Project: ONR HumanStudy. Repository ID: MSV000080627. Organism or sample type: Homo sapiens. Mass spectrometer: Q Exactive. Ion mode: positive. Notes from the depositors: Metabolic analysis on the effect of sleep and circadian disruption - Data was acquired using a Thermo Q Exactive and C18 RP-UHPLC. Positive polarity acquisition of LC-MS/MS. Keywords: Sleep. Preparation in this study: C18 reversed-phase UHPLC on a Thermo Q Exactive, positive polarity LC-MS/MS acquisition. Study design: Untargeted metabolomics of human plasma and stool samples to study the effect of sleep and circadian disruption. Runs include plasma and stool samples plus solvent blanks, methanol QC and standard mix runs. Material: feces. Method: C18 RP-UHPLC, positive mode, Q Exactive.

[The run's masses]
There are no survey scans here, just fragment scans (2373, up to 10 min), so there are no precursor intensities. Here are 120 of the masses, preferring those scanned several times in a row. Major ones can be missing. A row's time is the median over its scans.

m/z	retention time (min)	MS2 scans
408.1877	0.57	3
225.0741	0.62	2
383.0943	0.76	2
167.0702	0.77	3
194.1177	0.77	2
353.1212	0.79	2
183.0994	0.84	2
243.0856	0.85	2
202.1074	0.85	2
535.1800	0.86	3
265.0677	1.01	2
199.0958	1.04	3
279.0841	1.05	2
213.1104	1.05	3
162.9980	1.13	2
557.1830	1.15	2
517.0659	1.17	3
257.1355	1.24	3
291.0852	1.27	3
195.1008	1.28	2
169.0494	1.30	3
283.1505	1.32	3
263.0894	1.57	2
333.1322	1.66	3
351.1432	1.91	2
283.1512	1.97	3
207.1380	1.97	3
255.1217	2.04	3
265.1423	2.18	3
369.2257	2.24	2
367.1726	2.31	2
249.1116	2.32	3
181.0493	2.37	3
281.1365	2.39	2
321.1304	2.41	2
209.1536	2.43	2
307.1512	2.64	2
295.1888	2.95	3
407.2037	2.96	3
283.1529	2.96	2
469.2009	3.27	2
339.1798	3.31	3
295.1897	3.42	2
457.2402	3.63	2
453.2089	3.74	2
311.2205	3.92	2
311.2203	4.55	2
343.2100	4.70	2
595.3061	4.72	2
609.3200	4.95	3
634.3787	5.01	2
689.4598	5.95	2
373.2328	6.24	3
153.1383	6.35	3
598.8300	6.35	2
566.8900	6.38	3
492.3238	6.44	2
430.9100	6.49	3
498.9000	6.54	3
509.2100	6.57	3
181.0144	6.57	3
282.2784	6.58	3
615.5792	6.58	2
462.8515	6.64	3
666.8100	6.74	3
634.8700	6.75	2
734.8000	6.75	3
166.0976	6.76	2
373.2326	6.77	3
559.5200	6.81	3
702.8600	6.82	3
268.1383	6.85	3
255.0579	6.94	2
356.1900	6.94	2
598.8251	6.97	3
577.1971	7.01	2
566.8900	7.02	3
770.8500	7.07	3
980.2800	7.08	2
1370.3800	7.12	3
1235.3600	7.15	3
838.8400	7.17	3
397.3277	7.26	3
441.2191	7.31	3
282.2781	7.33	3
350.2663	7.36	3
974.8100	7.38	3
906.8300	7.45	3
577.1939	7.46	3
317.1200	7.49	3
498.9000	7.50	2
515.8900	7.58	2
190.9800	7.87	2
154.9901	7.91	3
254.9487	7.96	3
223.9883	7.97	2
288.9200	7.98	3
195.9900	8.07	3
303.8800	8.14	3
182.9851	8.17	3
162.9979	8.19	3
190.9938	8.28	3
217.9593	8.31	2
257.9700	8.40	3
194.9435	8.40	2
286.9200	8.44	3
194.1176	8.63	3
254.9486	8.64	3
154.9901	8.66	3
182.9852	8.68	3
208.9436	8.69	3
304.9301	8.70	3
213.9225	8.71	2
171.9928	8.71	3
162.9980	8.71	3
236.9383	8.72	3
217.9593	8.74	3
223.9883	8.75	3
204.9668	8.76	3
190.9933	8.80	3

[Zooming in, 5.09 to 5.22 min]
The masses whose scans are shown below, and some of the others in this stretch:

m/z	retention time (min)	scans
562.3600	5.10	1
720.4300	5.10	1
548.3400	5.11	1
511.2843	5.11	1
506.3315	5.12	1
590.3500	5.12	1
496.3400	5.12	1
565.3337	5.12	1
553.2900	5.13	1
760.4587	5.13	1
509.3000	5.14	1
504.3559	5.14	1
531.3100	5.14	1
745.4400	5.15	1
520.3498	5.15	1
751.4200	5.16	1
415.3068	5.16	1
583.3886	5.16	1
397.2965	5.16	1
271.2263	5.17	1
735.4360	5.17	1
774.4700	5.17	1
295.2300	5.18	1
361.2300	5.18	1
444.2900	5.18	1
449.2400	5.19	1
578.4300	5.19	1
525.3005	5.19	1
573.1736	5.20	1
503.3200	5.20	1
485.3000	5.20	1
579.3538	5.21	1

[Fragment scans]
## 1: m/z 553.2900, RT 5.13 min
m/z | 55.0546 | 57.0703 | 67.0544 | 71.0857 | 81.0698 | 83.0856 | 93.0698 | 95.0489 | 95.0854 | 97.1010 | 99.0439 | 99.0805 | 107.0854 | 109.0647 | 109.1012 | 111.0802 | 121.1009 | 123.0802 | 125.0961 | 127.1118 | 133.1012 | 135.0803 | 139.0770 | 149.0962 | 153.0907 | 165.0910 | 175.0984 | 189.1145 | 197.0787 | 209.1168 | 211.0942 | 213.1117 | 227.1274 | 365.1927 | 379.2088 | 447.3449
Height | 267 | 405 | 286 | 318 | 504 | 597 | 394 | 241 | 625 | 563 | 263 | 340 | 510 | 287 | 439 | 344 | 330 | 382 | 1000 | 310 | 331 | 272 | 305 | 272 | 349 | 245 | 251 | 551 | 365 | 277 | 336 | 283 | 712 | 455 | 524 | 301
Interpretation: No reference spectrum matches. No confident formula. Small ions: 107.0854 C8H11+, 97.1010 C7H13+, 95.0854 C7H11+, 83.0856 C6H11+, 81.0698 C6H9+.

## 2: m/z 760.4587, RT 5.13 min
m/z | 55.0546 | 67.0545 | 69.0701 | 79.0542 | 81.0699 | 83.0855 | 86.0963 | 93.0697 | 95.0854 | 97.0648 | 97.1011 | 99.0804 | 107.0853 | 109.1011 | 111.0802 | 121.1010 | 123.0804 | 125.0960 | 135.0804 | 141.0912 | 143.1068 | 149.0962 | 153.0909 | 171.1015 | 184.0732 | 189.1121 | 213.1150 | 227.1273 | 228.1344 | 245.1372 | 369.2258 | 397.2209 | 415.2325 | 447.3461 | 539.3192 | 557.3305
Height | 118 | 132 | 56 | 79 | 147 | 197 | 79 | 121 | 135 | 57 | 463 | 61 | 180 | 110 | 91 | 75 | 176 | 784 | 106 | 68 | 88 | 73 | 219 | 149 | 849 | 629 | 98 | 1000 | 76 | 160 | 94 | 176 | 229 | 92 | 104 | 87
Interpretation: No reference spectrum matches. No confident formula. Small ions: 107.0853 C8H11+, 97.1011 C7H13+, 95.0854 C7H11+, 83.0855 C6H11+, 81.0699 C6H9+.

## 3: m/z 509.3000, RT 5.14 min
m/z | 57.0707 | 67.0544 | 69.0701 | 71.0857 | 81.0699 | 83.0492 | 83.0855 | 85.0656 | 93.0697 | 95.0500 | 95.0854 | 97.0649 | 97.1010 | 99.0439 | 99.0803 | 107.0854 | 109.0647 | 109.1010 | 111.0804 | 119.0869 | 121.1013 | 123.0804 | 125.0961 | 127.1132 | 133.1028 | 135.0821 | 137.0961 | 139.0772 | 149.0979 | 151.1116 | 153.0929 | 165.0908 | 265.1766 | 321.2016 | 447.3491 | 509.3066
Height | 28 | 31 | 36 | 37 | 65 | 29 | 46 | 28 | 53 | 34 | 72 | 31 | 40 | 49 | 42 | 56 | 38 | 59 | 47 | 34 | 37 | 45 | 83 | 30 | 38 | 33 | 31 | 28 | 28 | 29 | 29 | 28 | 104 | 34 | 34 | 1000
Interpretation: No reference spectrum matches. No confident formula. Small ions: 109.1010 C8H13+, 107.0854 C8H11+, 95.0854 C7H11+, 93.0697 C7H9+, 81.0699 C6H9+.

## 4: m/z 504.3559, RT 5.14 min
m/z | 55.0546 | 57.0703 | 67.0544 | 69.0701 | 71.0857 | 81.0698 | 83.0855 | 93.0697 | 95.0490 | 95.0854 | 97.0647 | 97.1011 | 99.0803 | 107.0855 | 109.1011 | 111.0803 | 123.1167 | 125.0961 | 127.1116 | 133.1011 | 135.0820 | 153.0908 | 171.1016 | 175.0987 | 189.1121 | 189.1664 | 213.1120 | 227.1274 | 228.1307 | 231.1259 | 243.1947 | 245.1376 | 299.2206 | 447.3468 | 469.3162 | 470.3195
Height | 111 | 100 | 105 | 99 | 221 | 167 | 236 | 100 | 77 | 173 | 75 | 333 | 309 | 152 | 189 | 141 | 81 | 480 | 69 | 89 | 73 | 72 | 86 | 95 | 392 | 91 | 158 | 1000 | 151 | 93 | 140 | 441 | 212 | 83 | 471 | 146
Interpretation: Tentative composition C26H50NO8+.

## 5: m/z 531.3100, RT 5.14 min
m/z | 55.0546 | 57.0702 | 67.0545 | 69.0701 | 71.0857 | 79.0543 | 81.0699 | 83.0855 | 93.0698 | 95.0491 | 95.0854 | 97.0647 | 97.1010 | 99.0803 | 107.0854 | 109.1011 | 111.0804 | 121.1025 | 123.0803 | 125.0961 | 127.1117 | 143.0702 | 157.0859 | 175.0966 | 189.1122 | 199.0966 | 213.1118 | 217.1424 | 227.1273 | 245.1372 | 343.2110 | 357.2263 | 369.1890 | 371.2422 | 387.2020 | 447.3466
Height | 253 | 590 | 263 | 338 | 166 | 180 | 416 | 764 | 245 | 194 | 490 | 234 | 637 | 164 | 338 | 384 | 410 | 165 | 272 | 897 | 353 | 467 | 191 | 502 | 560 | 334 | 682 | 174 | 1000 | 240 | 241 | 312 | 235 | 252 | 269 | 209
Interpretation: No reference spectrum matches. Tentative formulas, best first: C26H47N2O7S+ 0.33. Small ions: 97.1010 C7H13+, 95.0854 C7H11+, 83.0855 C6H11+, 81.0699 C6H9+, 57.0702 C4H9+.

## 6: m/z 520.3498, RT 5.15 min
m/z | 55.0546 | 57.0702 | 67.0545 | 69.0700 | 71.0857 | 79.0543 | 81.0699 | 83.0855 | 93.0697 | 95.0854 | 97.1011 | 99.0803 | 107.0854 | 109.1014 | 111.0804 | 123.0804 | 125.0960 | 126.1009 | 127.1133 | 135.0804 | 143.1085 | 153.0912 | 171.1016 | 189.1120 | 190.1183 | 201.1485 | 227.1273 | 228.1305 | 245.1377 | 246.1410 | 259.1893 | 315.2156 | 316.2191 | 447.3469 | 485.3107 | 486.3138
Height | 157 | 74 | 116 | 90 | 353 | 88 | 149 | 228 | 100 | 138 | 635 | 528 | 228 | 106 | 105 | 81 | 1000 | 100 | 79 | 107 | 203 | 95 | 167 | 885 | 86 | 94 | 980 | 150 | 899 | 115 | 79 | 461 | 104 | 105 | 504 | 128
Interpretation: Ion C26H50NO9+, likely [M+NH4]+ of C26H46O9; structure open.

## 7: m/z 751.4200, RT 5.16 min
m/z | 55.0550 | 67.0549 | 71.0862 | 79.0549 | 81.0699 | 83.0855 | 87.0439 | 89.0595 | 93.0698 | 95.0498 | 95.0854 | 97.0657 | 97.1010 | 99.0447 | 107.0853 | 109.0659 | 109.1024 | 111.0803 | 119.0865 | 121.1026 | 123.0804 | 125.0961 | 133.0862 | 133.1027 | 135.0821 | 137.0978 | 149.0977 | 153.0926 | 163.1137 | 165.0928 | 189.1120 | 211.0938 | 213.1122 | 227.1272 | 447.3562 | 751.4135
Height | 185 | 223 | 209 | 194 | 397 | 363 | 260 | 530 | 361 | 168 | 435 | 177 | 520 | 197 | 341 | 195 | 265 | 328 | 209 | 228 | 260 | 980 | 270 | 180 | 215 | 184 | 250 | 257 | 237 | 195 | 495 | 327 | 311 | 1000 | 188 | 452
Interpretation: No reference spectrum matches. No confident formula. Small ions: 97.1010 C7H13+, 95.0854 C7H11+, 89.0595 C4H9O2+, 83.0855 C6H11+, 81.0699 C6H9+. Commonly read as 89.0595 (polyethylene glycol unit), though other structures fit.

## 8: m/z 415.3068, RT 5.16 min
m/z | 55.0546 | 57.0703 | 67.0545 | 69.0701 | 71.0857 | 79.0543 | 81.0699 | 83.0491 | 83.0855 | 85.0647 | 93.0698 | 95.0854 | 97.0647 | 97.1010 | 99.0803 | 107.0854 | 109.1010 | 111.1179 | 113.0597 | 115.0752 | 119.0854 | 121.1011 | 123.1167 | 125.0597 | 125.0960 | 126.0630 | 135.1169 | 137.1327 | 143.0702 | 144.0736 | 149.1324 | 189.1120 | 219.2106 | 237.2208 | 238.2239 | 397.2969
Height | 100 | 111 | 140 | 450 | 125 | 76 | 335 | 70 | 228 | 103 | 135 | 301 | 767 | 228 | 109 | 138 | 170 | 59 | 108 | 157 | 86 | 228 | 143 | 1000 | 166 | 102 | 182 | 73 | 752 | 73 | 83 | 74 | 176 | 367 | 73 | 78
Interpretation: Tentative composition C23H43O6+. Another ion of the same compound would help confirm this.

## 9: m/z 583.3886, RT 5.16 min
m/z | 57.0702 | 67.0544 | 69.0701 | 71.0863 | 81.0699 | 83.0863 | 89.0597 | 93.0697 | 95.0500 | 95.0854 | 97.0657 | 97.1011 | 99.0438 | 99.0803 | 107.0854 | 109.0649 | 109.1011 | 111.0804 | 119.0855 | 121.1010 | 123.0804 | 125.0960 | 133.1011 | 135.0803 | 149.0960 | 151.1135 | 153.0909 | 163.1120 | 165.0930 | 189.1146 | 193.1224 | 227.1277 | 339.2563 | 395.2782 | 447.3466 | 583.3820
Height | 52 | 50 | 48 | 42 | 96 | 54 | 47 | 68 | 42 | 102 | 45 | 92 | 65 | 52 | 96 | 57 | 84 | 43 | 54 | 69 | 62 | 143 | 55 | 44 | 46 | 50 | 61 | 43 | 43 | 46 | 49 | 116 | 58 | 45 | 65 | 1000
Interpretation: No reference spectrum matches. No confident formula. Small ions: 109.1011 C8H13+, 107.0854 C8H11+, 97.1011 C7H13+, 95.0854 C7H11+, 81.0699 C6H9+.

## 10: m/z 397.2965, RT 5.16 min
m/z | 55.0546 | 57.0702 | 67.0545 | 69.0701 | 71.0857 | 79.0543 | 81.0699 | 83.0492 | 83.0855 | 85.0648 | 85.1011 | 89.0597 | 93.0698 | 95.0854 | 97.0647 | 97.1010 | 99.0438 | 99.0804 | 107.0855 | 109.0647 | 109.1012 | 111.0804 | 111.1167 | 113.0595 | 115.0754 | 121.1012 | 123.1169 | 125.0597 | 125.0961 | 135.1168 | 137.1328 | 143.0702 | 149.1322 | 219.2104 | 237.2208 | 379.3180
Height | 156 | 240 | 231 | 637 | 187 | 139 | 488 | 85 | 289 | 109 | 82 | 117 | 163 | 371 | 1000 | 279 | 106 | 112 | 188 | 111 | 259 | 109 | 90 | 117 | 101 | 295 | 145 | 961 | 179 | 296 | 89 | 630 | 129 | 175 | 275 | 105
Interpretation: Tentative composition C23H41O5+.

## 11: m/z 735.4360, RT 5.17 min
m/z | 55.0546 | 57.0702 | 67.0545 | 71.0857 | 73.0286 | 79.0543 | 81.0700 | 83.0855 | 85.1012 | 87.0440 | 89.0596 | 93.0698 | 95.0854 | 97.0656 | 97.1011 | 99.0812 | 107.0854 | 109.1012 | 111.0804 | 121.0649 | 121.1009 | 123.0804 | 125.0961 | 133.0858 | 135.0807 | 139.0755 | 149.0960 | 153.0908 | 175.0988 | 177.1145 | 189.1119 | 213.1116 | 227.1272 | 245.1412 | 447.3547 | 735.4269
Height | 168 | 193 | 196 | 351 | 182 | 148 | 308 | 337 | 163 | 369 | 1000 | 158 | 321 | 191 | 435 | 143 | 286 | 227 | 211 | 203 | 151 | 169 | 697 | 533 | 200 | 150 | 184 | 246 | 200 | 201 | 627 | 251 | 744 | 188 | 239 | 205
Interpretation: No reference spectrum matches. No confident formula. Small ions: 97.1011 C7H13+, 89.0596 C4H9O2+, 87.0440 C4H7O2+, 83.0855 C6H11+, 71.0857 C5H11+. Commonly read as 89.0596 (polyethylene glycol unit), though other structures fit.

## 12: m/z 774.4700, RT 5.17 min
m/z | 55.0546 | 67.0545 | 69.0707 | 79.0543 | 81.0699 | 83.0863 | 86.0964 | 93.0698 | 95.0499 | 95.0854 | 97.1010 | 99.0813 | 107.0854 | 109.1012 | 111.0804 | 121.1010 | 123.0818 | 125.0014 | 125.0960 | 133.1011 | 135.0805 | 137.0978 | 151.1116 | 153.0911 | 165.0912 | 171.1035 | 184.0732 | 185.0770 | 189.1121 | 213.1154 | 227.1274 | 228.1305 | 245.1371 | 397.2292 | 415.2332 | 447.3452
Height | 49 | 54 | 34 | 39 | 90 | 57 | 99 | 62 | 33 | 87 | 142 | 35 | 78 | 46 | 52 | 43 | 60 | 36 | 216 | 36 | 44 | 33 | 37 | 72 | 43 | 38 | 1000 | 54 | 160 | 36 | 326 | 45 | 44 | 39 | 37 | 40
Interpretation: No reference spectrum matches. No confident formula. Small ions: 107.0854 C8H11+, 97.1010 C7H13+, 95.0854 C7H11+, 86.0964 C5H12N+, 81.0699 C6H9+.

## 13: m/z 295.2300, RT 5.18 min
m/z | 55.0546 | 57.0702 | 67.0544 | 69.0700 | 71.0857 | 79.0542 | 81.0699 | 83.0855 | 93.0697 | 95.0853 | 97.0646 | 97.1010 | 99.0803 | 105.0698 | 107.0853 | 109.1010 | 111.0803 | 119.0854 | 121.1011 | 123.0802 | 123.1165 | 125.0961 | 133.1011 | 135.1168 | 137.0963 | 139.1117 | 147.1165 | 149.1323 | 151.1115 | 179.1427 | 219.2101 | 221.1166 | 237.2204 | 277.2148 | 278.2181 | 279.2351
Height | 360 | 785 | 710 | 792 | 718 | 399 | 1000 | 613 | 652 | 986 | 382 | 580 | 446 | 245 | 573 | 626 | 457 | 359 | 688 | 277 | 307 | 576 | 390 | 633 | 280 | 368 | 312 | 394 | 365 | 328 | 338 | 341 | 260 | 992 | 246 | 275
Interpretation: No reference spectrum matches. No confident formula. Small ions: 95.0853 C7H11+, 81.0699 C6H9+, 71.0857 C5H11+, 69.0700 C5H9+, 57.0702 C4H9+.

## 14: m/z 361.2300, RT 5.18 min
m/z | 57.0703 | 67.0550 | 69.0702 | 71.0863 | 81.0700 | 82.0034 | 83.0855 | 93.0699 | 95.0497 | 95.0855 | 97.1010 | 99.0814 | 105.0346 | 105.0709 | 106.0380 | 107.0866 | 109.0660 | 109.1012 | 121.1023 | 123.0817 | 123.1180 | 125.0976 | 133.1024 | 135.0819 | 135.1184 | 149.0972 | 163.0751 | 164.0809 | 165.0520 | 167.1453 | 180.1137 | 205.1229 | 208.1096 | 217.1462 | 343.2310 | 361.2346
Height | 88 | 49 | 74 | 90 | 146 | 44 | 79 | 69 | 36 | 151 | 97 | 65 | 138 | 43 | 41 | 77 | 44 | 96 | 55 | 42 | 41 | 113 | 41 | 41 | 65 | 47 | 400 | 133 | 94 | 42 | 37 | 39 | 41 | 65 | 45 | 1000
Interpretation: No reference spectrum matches. No confident formula. Small ions: 109.1012 C8H13+, 97.1010 C7H13+, 95.0855 C7H11+, 81.0700 C6H9+, 71.0863 C5H11+.

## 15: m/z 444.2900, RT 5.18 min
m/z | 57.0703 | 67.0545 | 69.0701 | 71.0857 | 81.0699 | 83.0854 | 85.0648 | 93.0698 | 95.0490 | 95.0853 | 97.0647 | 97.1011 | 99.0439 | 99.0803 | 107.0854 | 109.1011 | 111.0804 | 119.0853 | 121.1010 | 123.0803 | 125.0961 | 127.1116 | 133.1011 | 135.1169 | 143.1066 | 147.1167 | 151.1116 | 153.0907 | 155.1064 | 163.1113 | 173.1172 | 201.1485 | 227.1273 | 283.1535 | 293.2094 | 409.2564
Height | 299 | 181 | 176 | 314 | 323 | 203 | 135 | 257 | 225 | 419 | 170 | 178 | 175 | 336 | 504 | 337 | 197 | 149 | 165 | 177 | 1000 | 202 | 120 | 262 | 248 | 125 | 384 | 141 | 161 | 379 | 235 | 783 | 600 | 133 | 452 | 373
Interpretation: Ion C23H42NO7+, likely [M+NH4]+ of C23H38O7; structure open.

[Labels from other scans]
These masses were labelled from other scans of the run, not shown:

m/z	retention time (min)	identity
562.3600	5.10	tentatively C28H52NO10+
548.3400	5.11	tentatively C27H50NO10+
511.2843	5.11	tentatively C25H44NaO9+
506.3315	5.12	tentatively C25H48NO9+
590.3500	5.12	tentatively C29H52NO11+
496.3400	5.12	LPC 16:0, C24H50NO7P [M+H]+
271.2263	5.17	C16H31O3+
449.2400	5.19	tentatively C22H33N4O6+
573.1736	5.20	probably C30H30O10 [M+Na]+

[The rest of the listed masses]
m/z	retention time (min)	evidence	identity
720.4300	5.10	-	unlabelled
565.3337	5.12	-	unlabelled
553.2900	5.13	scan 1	unlabelled
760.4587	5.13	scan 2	unlabelled
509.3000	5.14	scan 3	unlabelled
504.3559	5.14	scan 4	tentatively C26H50NO8+
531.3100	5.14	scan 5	unlabelled
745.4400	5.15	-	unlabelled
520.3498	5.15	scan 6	probably C26H46O9 [M+NH4]+
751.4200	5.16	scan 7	unlabelled
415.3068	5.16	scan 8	tentatively C23H43O6+
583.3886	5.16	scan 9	unlabelled
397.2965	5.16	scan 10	tentatively C23H41O5+
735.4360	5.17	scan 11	unlabelled
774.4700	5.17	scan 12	unlabelled
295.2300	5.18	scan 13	unlabelled
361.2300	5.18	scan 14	unlabelled
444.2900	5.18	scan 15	probably C23H38O7 [M+NH4]+
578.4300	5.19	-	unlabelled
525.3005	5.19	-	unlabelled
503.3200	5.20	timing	probably [M+H]+ of the molecule that gives 520.3498 (C26H46O9)
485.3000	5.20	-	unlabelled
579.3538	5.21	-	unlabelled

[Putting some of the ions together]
- At 5.15 min, 2 masses probably come from one molecule, C26H46O9: 520.3498 [M+NH4]+ and 503.3200 [M+H]+.